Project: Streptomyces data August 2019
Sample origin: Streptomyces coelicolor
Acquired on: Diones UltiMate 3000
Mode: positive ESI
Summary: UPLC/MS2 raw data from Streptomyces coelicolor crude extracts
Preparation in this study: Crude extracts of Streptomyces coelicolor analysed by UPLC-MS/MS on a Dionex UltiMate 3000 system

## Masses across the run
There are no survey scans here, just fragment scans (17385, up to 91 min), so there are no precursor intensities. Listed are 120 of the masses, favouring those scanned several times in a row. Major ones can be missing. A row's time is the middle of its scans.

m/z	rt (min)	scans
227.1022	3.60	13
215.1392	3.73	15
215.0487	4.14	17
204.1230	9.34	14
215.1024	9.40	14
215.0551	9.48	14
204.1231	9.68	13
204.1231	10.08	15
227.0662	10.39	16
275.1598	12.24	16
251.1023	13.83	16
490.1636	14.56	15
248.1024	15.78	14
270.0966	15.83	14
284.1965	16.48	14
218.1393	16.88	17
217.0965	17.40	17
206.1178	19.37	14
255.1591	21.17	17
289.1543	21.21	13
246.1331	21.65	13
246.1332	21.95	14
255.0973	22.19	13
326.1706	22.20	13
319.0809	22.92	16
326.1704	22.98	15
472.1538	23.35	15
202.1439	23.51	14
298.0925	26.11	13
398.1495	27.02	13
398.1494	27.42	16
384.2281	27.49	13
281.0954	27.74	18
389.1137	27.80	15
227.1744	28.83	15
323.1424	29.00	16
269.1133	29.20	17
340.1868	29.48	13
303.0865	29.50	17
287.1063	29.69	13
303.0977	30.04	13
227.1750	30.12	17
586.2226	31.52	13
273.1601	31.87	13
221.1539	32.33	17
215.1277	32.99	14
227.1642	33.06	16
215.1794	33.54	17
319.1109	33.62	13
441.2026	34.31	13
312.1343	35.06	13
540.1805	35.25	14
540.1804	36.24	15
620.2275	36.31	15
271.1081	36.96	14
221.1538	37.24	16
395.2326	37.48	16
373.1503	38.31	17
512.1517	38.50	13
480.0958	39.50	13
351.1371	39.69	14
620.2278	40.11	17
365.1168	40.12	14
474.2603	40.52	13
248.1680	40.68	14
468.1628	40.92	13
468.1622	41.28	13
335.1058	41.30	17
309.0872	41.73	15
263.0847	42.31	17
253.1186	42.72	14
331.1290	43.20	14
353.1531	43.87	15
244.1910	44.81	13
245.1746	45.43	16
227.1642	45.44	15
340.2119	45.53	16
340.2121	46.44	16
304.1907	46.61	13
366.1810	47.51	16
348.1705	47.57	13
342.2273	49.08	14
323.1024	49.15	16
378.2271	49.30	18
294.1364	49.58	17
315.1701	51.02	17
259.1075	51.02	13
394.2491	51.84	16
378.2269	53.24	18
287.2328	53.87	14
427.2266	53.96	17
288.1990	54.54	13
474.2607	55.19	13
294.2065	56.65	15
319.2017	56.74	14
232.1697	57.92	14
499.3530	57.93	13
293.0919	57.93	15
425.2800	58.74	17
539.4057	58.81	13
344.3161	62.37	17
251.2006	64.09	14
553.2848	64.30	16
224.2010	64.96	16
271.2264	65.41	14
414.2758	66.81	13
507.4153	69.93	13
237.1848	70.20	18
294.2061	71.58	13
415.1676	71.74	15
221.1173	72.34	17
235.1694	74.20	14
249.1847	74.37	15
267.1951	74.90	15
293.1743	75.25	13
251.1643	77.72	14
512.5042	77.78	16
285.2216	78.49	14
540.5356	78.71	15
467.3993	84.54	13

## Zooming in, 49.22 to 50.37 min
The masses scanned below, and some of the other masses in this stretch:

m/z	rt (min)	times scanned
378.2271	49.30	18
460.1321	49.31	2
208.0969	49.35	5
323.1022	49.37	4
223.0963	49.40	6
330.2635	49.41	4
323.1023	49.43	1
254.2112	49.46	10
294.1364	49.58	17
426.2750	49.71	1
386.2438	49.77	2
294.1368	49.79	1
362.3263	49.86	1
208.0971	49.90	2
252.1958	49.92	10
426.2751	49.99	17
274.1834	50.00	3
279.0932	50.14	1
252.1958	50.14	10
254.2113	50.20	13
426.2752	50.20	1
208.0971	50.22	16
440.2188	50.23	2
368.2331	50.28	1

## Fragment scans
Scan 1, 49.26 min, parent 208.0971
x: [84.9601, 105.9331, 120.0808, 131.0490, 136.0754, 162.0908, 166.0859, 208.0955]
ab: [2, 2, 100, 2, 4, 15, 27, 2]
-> Putatively N-acetylphenylalanine (C11H13NO3, [M+H]+): CC(=O)NC(Cc1ccccc1)C(=O)O.
Peak assignments:
- 208.0955 C11H14NO3+ (precursor)
- 166.0859 C9H12NO2+ (loss of C2H2O)
- 162.0908 C10H12NO+ (loss of CH2O2)
- 131.0490 C9H7O+ (loss of C2H7NO2)
- 120.0808 C8H10N+ phenylalanine immonium

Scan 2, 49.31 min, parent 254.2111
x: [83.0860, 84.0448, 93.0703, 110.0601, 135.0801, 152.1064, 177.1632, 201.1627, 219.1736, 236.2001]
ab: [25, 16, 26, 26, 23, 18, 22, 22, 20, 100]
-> Composition C15H28NO2+; not identified further.
Peak assignments:
- 236.2001 C15H26NO+ (loss of H2O)
- 219.1736 C15H23O+ (loss of H2O + NH3)
- 201.1627 C15H21+ (loss of 2 H2O + NH3)
- 177.1632 C13H21+ (loss of C2H7NO2)
- 152.1064 C9H14NO+
- 135.0801 C9H11O+
- 110.0601 C6H8NO+
- 93.0703 C7H9+
- 84.0448 C4H6NO+
- 83.0860 C6H11+

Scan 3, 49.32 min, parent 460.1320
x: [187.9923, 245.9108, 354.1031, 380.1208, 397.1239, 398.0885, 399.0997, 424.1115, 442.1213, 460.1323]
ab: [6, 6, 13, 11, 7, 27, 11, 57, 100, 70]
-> Neutral losses: H2O to 442.1213, 2 H2O to 424.1115. No formula scored well. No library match.

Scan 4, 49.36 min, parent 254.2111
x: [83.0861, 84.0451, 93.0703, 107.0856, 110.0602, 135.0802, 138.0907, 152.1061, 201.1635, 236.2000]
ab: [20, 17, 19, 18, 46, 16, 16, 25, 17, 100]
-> Composition C15H28NO2+; not identified further.
Peak assignments:
- 236.2000 C15H26NO+ (loss of H2O)
- 201.1635 C15H21+ (loss of 2 H2O + NH3)
- 152.1061 C9H14NO+
- 138.0907 C8H12NO+
- 135.0802 C9H11O+
- 110.0602 C6H8NO+
- 107.0856 C8H11+
- 93.0703 C7H9+
- 84.0451 C4H6NO+
- 83.0861 C6H11+

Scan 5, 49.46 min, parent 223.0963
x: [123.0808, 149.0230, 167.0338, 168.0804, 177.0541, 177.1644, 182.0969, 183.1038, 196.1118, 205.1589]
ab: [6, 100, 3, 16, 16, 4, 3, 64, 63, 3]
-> [M+H]+ of C12H14O4, probably Diethyl phthalate, CCOC(=O)c1ccccc1C(=O)OCC.

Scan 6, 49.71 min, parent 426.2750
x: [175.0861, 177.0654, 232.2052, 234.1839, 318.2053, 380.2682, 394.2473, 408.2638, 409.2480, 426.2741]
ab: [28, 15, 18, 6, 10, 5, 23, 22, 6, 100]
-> Tentative composition C25H36N3O3+. A better scan would help confirm this.
Peak assignments:
- 426.2741 C25H36N3O3+ (precursor)
- 409.2480 C25H33N2O3+ (loss of NH3)
- 408.2638 C25H34N3O2+ (loss of H2O)
- 394.2473 C24H32N3O2+ (loss of CH4O)
- 380.2682 C24H34N3O+ (loss of CH2O2)
- 318.2053 C19H28NO3+
- 234.1839 C15H24NO+
- 232.2052 C16H26N+
- 177.0654 C9H9N2O2+
- 175.0861 C10H11N2O+

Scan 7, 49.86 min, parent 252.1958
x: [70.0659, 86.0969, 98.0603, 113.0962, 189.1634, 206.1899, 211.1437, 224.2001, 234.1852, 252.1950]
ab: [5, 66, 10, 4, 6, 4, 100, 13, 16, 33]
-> Tentative composition C15H26NO2+.

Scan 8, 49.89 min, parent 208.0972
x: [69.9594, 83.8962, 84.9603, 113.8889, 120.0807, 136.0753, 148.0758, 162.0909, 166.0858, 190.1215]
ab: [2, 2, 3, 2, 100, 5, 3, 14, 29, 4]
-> [M+H]+ of C11H13NO3; best candidate, uncertain: N-acetylphenylalanine, CC(=O)NC(Cc1ccccc1)C(=O)O.
Possible structures for C11H13NO3 [M+H]+ (probability):
- N-acetylphenylalanine, CC(=O)NC(Cc1ccccc1)C(=O)O, p=61%
- other, p=39%
Peak assignments:
- 166.0858 C9H12NO2+ (loss of C2H2O)
- 162.0909 C10H12NO+ (loss of CH2O2)
- 136.0753 C8H10NO+ (loss of C3H4O2)
- 120.0807 C8H10N+ (loss of C3H4O3)

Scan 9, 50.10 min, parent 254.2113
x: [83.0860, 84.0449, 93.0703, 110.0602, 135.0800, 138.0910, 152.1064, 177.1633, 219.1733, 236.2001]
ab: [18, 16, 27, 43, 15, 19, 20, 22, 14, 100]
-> Composition C15H28NO2+; not identified further.
Peak assignments:
- 236.2001 C15H26NO+ (loss of H2O)
- 219.1733 C15H23O+ (loss of H2O + NH3)
- 177.1633 C13H21+ (loss of C2H7NO2)
- 152.1064 C9H14NO+
- 138.0910 C8H12NO+
- 135.0800 C9H11O+
- 110.0602 C6H8NO+
- 93.0703 C7H9+
- 84.0449 C4H6NO+
- 83.0860 C6H11+

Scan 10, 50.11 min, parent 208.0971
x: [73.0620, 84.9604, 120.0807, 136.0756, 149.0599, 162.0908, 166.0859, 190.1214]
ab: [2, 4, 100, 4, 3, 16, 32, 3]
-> Neutral formula C11H13NO3 ([M+H]+); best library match N-acetylphenylalanine, SMILES CC(=O)NC(Cc1ccccc1)C(=O)O.
Peak assignments:
- 166.0859 C9H12NO2+ (loss of C2H2O)
- 162.0908 C10H12NO+ (loss of CH2O2)
- 149.0599 C9H9O2+ from *C(Cc1ccccc1)C(=O)O
- 120.0807 C8H10N+ phenylalanine immonium

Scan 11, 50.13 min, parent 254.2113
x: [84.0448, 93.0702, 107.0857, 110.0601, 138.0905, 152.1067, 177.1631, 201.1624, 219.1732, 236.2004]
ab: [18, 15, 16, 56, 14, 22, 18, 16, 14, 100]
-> Composition C15H28NO2+; not identified further.
Peak assignments:
- 236.2004 C15H26NO+ (loss of H2O)
- 219.1732 C15H23O+ (loss of H2O + NH3)
- 201.1624 C15H21+ (loss of 2 H2O + NH3)
- 177.1631 C13H21+ (loss of C2H7NO2)
- 152.1067 C9H14NO+
- 138.0905 C8H12NO+
- 110.0601 C6H8NO+
- 107.0857 C8H11+
- 93.0702 C7H9+
- 84.0448 C4H6NO+

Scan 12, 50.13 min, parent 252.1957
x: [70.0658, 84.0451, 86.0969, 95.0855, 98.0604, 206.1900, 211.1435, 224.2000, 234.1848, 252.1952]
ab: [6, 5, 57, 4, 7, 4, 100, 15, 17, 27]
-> Tentative composition C15H26NO2+.

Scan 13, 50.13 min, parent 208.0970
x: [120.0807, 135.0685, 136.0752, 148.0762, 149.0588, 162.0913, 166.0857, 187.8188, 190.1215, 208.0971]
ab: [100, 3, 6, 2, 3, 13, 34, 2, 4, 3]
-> [M+H]+ of C11H13NO3; best candidate, uncertain: N-acetylphenylalanine, CC(=O)NC(Cc1ccccc1)C(=O)O. Class: Carboxylic acids and derivatives.
Possible structures for C11H13NO3 [M+H]+ (probability):
- N-acetylphenylalanine, CC(=O)NC(Cc1ccccc1)C(=O)O, p=61%
- other, p=39%
Peak assignments:
- 208.0971 C11H14NO3+ (precursor)
- 166.0857 C9H12NO2+ (loss of C2H2O)
- 162.0913 C10H12NO+ (loss of CH2O2)
- 136.0752 C8H10NO+ (loss of C3H4O2)
- 120.0807 C8H10N+ (loss of C3H4O3)

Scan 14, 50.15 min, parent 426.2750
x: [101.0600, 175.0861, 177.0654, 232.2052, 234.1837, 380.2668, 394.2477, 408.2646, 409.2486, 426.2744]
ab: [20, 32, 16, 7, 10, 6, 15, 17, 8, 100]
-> C25H36N3O3+; most likely C25H35N3O3 as [M+H]+. No structure assigned. A better scan would help confirm this.
Peak assignments:
- 426.2744 C25H36N3O3+ (precursor)
- 409.2486 C25H33N2O3+ (loss of NH3)
- 408.2646 C25H34N3O2+ (loss of H2O)
- 394.2477 C24H32N3O2+ (loss of CH4O)
- 380.2668 C24H34N3O+ (loss of CH2O2)
- 234.1837 C15H24NO+
- 232.2052 C16H26N+
- 177.0654 C9H9N2O2+
- 175.0861 C10H11N2O+
- 101.0600 C5H9O2+

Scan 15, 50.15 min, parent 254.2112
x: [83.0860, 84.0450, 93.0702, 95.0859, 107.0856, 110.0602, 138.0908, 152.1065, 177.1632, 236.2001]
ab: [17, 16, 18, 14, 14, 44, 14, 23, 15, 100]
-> Composition C15H28NO2+; not identified further.
Peak assignments:
- 236.2001 C15H26NO+ (loss of H2O)
- 177.1632 C13H21+ (loss of C2H7NO2)
- 152.1065 C9H14NO+
- 138.0908 C8H12NO+
- 110.0602 C6H8NO+
- 107.0856 C8H11+
- 95.0859 C7H11+
- 93.0702 C7H9+
- 84.0450 C4H6NO+
- 83.0860 C6H11+

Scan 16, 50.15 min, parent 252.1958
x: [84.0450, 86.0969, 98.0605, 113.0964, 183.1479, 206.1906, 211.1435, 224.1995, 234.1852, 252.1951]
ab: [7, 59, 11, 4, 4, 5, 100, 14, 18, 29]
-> Tentative composition C15H26NO2+.
Peak assignments:
- 252.1951 C15H26NO2+ (precursor)
- 234.1852 C15H24NO+ (loss of H2O)
- 224.1995 C14H26NO+ (loss of CO)
- 206.1906 C14H24N+ (loss of CH2O2)
- 98.0605 C5H8NO+
- 86.0969 C5H12N+
- 84.0450 C4H6NO+

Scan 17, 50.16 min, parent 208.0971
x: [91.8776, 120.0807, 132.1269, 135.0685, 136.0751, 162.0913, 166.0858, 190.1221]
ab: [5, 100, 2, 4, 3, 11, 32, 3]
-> [M+H]+ of C11H13NO3; best candidate, uncertain: N-acetylphenylalanine, CC(=O)NC(Cc1ccccc1)C(=O)O.
Possible structures for C11H13NO3 [M+H]+ (probability):
- N-acetylphenylalanine, CC(=O)NC(Cc1ccccc1)C(=O)O, p=61%
- other, p=39%
Peak assignments:
- 166.0858 C9H12NO2+ (loss of C2H2O)
- 162.0913 C10H12NO+ (loss of CH2O2)
- 120.0807 C8H10N+ (loss of C3H4O3)

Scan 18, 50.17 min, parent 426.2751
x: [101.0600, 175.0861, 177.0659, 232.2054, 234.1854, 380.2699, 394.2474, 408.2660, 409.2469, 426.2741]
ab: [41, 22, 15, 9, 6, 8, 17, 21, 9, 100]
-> C25H36N3O3+; most likely C25H35N3O3 as [M+H]+. No structure assigned.
Peak assignments:
- 426.2741 C25H36N3O3+ (precursor)
- 409.2469 C25H33N2O3+ (loss of NH3)
- 408.2660 C25H34N3O2+ (loss of H2O)
- 394.2474 C24H32N3O2+ (loss of CH4O)
- 380.2699 C24H34N3O+ (loss of CH2O2)
- 234.1854 C15H24NO+
- 232.2054 C16H26N+
- 177.0659 C9H9N2O2+
- 175.0861 C10H11N2O+
- 101.0600 C5H9O2+

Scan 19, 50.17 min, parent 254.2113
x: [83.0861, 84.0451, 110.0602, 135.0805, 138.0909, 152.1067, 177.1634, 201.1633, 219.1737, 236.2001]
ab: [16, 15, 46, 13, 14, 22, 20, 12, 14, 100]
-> Composition C15H28NO2+; not identified further.
Peak assignments:
- 236.2001 C15H26NO+ (loss of H2O)
- 219.1737 C15H23O+ (loss of H2O + NH3)
- 201.1633 C15H21+ (loss of 2 H2O + NH3)
- 177.1634 C13H21+ (loss of C2H7NO2)
- 152.1067 C9H14NO+
- 138.0909 C8H12NO+
- 135.0805 C9H11O+
- 110.0602 C6H8NO+
- 84.0451 C4H6NO+
- 83.0861 C6H11+

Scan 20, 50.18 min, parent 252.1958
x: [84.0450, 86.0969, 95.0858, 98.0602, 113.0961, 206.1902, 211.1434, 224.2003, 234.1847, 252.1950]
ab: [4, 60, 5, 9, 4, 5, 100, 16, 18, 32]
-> Tentative composition C15H26NO2+.

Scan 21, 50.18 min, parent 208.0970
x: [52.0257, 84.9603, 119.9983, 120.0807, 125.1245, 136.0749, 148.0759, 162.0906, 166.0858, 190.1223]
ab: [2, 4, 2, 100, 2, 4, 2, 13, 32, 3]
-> [M+H]+ of C11H13NO3; best candidate, uncertain: N-acetylphenylalanine, CC(=O)NC(Cc1ccccc1)C(=O)O.
Possible structures for C11H13NO3 [M+H]+ (probability):
- N-acetylphenylalanine, CC(=O)NC(Cc1ccccc1)C(=O)O, p=61%
- other, p=39%
Peak assignments:
- 166.0858 C9H12NO2+ (loss of C2H2O)
- 162.0906 C10H12NO+ (loss of CH2O2)
- 120.0807 C8H10N+ (loss of C3H4O3)

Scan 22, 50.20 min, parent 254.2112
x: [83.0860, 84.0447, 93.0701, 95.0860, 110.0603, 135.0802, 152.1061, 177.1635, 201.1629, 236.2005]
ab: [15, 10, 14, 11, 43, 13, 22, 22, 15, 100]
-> Composition C15H28NO2+; not identified further.
Peak assignments:
- 236.2005 C15H26NO+ (loss of H2O)
- 201.1629 C15H21+ (loss of 2 H2O + NH3)
- 177.1635 C13H21+ (loss of C2H7NO2)
- 152.1061 C9H14NO+
- 135.0802 C9H11O+
- 110.0603 C6H8NO+
- 95.0860 C7H11+
- 93.0701 C7H9+
- 84.0447 C4H6NO+
- 83.0860 C6H11+

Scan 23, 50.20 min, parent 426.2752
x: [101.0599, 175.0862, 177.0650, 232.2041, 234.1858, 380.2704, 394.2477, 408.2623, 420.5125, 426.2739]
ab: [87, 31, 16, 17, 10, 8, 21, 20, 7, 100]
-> C25H36N3O3+; most likely C25H35N3O3 as [M+H]+. No structure assigned.
Peak assignments:
- 426.2739 C25H36N3O3+ (precursor)
- 408.2623 C25H34N3O2+ (loss of H2O)
- 394.2477 C24H32N3O2+ (loss of CH4O)
- 380.2704 C24H34N3O+ (loss of CH2O2)
- 234.1858 C15H24NO+
- 232.2041 C16H26N+
- 177.0650 C9H9N2O2+
- 175.0862 C10H11N2O+
- 101.0599 C5H9O2+

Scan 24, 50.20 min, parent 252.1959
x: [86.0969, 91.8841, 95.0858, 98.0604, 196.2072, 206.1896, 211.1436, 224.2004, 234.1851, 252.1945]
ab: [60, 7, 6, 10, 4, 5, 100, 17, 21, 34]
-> Tentative composition C15H26NO2+.
Peak assignments:
- 252.1945 C15H26NO2+ (precursor)
- 234.1851 C15H24NO+ (loss of H2O)
- 224.2004 C14H26NO+ (loss of CO)
- 206.1896 C14H24N+ (loss of CH2O2)
- 196.2072 C13H26N+ (loss of C2O2)
- 98.0604 C5H8NO+
- 95.0858 C7H11+
- 86.0969 C5H12N+

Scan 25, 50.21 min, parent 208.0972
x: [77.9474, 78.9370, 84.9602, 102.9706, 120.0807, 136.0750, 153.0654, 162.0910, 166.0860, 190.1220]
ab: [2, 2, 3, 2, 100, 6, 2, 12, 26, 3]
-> [M+H]+ of C11H13NO3; best candidate, uncertain: N-acetylphenylalanine, CC(=O)NC(Cc1ccccc1)C(=O)O.
Possible structures for C11H13NO3 [M+H]+ (probability):
- N-acetylphenylalanine, CC(=O)NC(Cc1ccccc1)C(=O)O, p=61%
- other, p=39%
Peak assignments:
- 166.0860 C9H12NO2+ (loss of C2H2O)
- 162.0910 C10H12NO+ (loss of CH2O2)
- 136.0750 C8H10NO+ (loss of C3H4O2)
- 120.0807 C8H10N+ (loss of C3H4O3)

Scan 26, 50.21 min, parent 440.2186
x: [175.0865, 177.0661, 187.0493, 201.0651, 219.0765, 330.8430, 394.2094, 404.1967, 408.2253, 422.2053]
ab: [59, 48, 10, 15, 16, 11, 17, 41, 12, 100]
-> Neutral losses: H2O to 422.2053, 2 H2O to 404.1967. Formula candidates: C24H30N3O5+ 0.87; C20H36NNaO6P+ 0.11. The first would be C24H29N3O5 as [M+H]+. Under C24H30N3O5+: assigned ions: 422.2053 C24H28N3O4+, 404.1967 C24H26N3O3+, 394.2094 C23H28N3O3+, 219.0765 C11H11N2O3+, 201.0651 C11H9N2O2+, 187.0493 C10H7N2O2+, 177.0661 C9H9N2O2+, 175.0865 C10H11N2O+. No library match.

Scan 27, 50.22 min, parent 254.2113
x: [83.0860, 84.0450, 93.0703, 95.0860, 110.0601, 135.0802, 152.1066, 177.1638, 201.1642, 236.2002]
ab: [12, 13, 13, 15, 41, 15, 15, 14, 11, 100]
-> Composition C15H28NO2+; not identified further.
Peak assignments:
- 236.2002 C15H26NO+ (loss of H2O)
- 201.1642 C15H21+ (loss of 2 H2O + NH3)
- 177.1638 C13H21+ (loss of C2H7NO2)
- 152.1066 C9H14NO+
- 135.0802 C9H11O+
- 110.0601 C6H8NO+
- 95.0860 C7H11+
- 93.0703 C7H9+
- 84.0450 C4H6NO+
- 83.0860 C6H11+

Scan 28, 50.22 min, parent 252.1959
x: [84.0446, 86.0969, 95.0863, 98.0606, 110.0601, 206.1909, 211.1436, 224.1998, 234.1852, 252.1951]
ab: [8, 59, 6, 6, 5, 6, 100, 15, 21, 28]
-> Tentative composition C15H26NO2+.

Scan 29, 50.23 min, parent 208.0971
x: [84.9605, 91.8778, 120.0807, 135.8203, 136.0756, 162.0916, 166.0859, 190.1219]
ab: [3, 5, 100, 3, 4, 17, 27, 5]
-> [M+H]+ of C11H13NO3; best candidate, uncertain: N-acetylphenylalanine, CC(=O)NC(Cc1ccccc1)C(=O)O.
Possible structures for C11H13NO3 [M+H]+ (probability):
- N-acetylphenylalanine, CC(=O)NC(Cc1ccccc1)C(=O)O, p=61%
- other, p=39%
Peak assignments:
- 166.0859 C9H12NO2+ (loss of C2H2O)
- 162.0916 C10H12NO+ (loss of CH2O2)
- 120.0807 C8H10N+ (loss of C3H4O3)

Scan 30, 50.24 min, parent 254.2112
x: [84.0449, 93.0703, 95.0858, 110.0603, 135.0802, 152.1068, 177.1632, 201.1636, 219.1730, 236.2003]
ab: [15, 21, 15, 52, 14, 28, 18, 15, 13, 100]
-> Composition C15H28NO2+; not identified further.
Peak assignments:
- 236.2003 C15H26NO+ (loss of H2O)
- 219.1730 C15H23O+ (loss of H2O + NH3)
- 201.1636 C15H21+ (loss of 2 H2O + NH3)
- 177.1632 C13H21+ (loss of C2H7NO2)
- 152.1068 C9H14NO+
- 135.0802 C9H11O+
- 110.0603 C6H8NO+
- 95.0858 C7H11+
- 93.0703 C7H9+
- 84.0449 C4H6NO+

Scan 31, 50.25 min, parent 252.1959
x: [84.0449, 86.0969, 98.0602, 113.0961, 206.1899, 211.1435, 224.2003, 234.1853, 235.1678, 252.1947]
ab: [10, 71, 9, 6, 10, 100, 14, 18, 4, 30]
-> Composition C15H26NO2+; not identified further.
Peak assignments:
- 252.1947 C15H26NO2+ (precursor)
- 234.1853 C15H24NO+ (loss of H2O)
- 224.2003 C14H26NO+ (loss of CO)
- 206.1899 C14H24N+ (loss of CH2O2)
- 113.0961 C7H13O+
- 98.0602 C5H8NO+
- 86.0969 C5H12N+
- 84.0449 C4H6NO+

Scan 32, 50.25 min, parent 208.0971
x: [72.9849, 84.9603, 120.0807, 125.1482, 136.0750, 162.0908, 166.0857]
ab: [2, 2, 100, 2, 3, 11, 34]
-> [M+H]+ of C11H13NO3; best candidate, uncertain: N-acetylphenylalanine, CC(=O)NC(Cc1ccccc1)C(=O)O. Class: Carboxylic acids and derivatives.
Possible structures for C11H13NO3 [M+H]+ (probability):
- N-acetylphenylalanine, CC(=O)NC(Cc1ccccc1)C(=O)O, p=61%
- other, p=39%
Peak assignments:
- 166.0857 C9H12NO2+ (loss of C2H2O)
- 162.0908 C10H12NO+ (loss of CH2O2)
- 120.0807 C8H10N+ (loss of C3H4O3)

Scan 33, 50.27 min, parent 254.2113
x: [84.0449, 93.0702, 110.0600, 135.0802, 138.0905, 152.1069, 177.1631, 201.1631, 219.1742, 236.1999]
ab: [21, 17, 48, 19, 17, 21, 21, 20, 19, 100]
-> Composition C15H28NO2+; not identified further.
Peak assignments:
- 236.1999 C15H26NO+ (loss of H2O)
- 219.1742 C15H23O+ (loss of H2O + NH3)
- 201.1631 C15H21+ (loss of 2 H2O + NH3)
- 177.1631 C13H21+ (loss of C2H7NO2)
- 152.1069 C9H14NO+
- 138.0905 C8H12NO+
- 135.0802 C9H11O+
- 110.0600 C6H8NO+
- 93.0702 C7H9+
- 84.0449 C4H6NO+

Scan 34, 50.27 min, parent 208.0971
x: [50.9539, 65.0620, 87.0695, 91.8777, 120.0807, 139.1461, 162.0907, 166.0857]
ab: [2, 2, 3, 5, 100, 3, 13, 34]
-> [M+H]+ of C11H13NO3; best candidate, uncertain: N-acetylphenylalanine, CC(=O)NC(Cc1ccccc1)C(=O)O.
Possible structures for C11H13NO3 [M+H]+ (probability):
- N-acetylphenylalanine, CC(=O)NC(Cc1ccccc1)C(=O)O, p=61%
- other, p=39%
Peak assignments:
- 166.0857 C9H12NO2+ (loss of C2H2O)
- 162.0907 C10H12NO+ (loss of CH2O2)
- 120.0807 C8H10N+ (loss of C3H4O3)

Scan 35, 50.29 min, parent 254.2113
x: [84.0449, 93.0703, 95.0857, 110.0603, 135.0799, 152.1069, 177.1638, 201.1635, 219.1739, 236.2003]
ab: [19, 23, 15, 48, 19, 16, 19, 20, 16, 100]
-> Composition C15H28NO2+; not identified further.
Peak assignments:
- 236.2003 C15H26NO+ (loss of H2O)
- 219.1739 C15H23O+ (loss of H2O + NH3)
- 201.1635 C15H21+ (loss of 2 H2O + NH3)
- 177.1638 C13H21+ (loss of C2H7NO2)
- 152.1069 C9H14NO+
- 135.0799 C9H11O+
- 110.0603 C6H8NO+
- 95.0857 C7H11+
- 93.0703 C7H9+
- 84.0449 C4H6NO+

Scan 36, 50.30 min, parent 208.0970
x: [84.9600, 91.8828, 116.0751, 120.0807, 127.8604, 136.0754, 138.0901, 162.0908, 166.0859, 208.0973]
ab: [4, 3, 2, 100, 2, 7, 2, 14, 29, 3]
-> [M+H]+ of C11H13NO3; best candidate, uncertain: N-acetylphenylalanine, CC(=O)NC(Cc1ccccc1)C(=O)O.
Possible structures for C11H13NO3 [M+H]+ (probability):
- N-acetylphenylalanine, CC(=O)NC(Cc1ccccc1)C(=O)O, p=61%
- other, p=39%
Peak assignments:
- 208.0973 C11H14NO3+ (precursor)
- 166.0859 C9H12NO2+ (loss of C2H2O)
- 162.0908 C10H12NO+ (loss of CH2O2)
- 136.0754 C8H10NO+ (loss of C3H4O2)
- 120.0807 C8H10N+ (loss of C3H4O3)

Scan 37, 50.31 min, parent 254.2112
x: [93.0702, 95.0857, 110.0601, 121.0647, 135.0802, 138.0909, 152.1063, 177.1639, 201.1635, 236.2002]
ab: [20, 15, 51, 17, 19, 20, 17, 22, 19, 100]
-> Composition C15H28NO2+; not identified further.
Peak assignments:
- 236.2002 C15H26NO+ (loss of H2O)
- 201.1635 C15H21+ (loss of 2 H2O + NH3)
- 177.1639 C13H21+ (loss of C2H7NO2)
- 152.1063 C9H14NO+
- 138.0909 C8H12NO+
- 135.0802 C9H11O+
- 121.0647 C8H9O+
- 110.0601 C6H8NO+
- 95.0857 C7H11+
- 93.0702 C7H9+

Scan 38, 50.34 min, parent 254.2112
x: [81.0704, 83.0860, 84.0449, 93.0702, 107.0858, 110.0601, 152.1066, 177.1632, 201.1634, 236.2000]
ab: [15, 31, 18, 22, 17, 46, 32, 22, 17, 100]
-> Composition C15H28NO2+; not identified further.
Peak assignments:
- 236.2000 C15H26NO+ (loss of H2O)
- 201.1634 C15H21+ (loss of 2 H2O + NH3)
- 177.1632 C13H21+ (loss of C2H7NO2)
- 152.1066 C9H14NO+
- 110.0601 C6H8NO+
- 107.0858 C8H11+
- 93.0702 C7H9+
- 84.0449 C4H6NO+
- 83.0860 C6H11+
- 81.0704 C6H9+

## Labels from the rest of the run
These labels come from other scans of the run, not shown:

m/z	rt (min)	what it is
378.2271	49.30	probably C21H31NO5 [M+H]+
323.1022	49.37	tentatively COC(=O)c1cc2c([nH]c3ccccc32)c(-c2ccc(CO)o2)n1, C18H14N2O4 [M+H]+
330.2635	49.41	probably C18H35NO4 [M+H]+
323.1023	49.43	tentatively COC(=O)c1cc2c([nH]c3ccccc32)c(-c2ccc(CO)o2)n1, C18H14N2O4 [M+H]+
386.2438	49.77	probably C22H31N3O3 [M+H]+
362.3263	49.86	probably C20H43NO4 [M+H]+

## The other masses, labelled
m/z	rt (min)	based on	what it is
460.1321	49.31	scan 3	unlabelled
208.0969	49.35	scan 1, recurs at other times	putatively N-acetylphenylalanine, C11H13NO3 [M+H]+ (perhaps background, or a peak's tail)
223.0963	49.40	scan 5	likely Diethyl phthalate, C12H14O4 [M+H]+, usually a lab contaminant
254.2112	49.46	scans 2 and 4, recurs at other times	C15H28NO2+ (perhaps background, or a peak's tail)
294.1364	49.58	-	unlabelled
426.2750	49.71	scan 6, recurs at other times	tentatively C25H36N3O3+ (perhaps background, or a peak's tail)
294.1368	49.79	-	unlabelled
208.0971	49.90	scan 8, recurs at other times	tentatively N-acetylphenylalanine, C11H13NO3 [M+H]+ (perhaps background, or a peak's tail)
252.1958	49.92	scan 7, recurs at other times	tentatively C15H26NO2+ (perhaps background, or a peak's tail)
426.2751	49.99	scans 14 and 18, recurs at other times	probably C25H35N3O3 [M+H]+ (perhaps background, or a peak's tail)
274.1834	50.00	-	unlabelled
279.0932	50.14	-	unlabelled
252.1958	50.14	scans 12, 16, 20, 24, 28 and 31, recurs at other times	tentatively C15H26NO2+ (perhaps background, or a peak's tail)
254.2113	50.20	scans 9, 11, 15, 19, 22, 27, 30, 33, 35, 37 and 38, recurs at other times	C15H28NO2+ (perhaps background, or a peak's tail)
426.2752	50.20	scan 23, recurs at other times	probably C25H35N3O3 [M+H]+ (perhaps background, or a peak's tail)
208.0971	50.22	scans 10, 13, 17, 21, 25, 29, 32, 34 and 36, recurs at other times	putatively N-acetylphenylalanine, C11H13NO3 [M+H]+ (perhaps background, or a peak's tail)
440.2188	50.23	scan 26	unlabelled
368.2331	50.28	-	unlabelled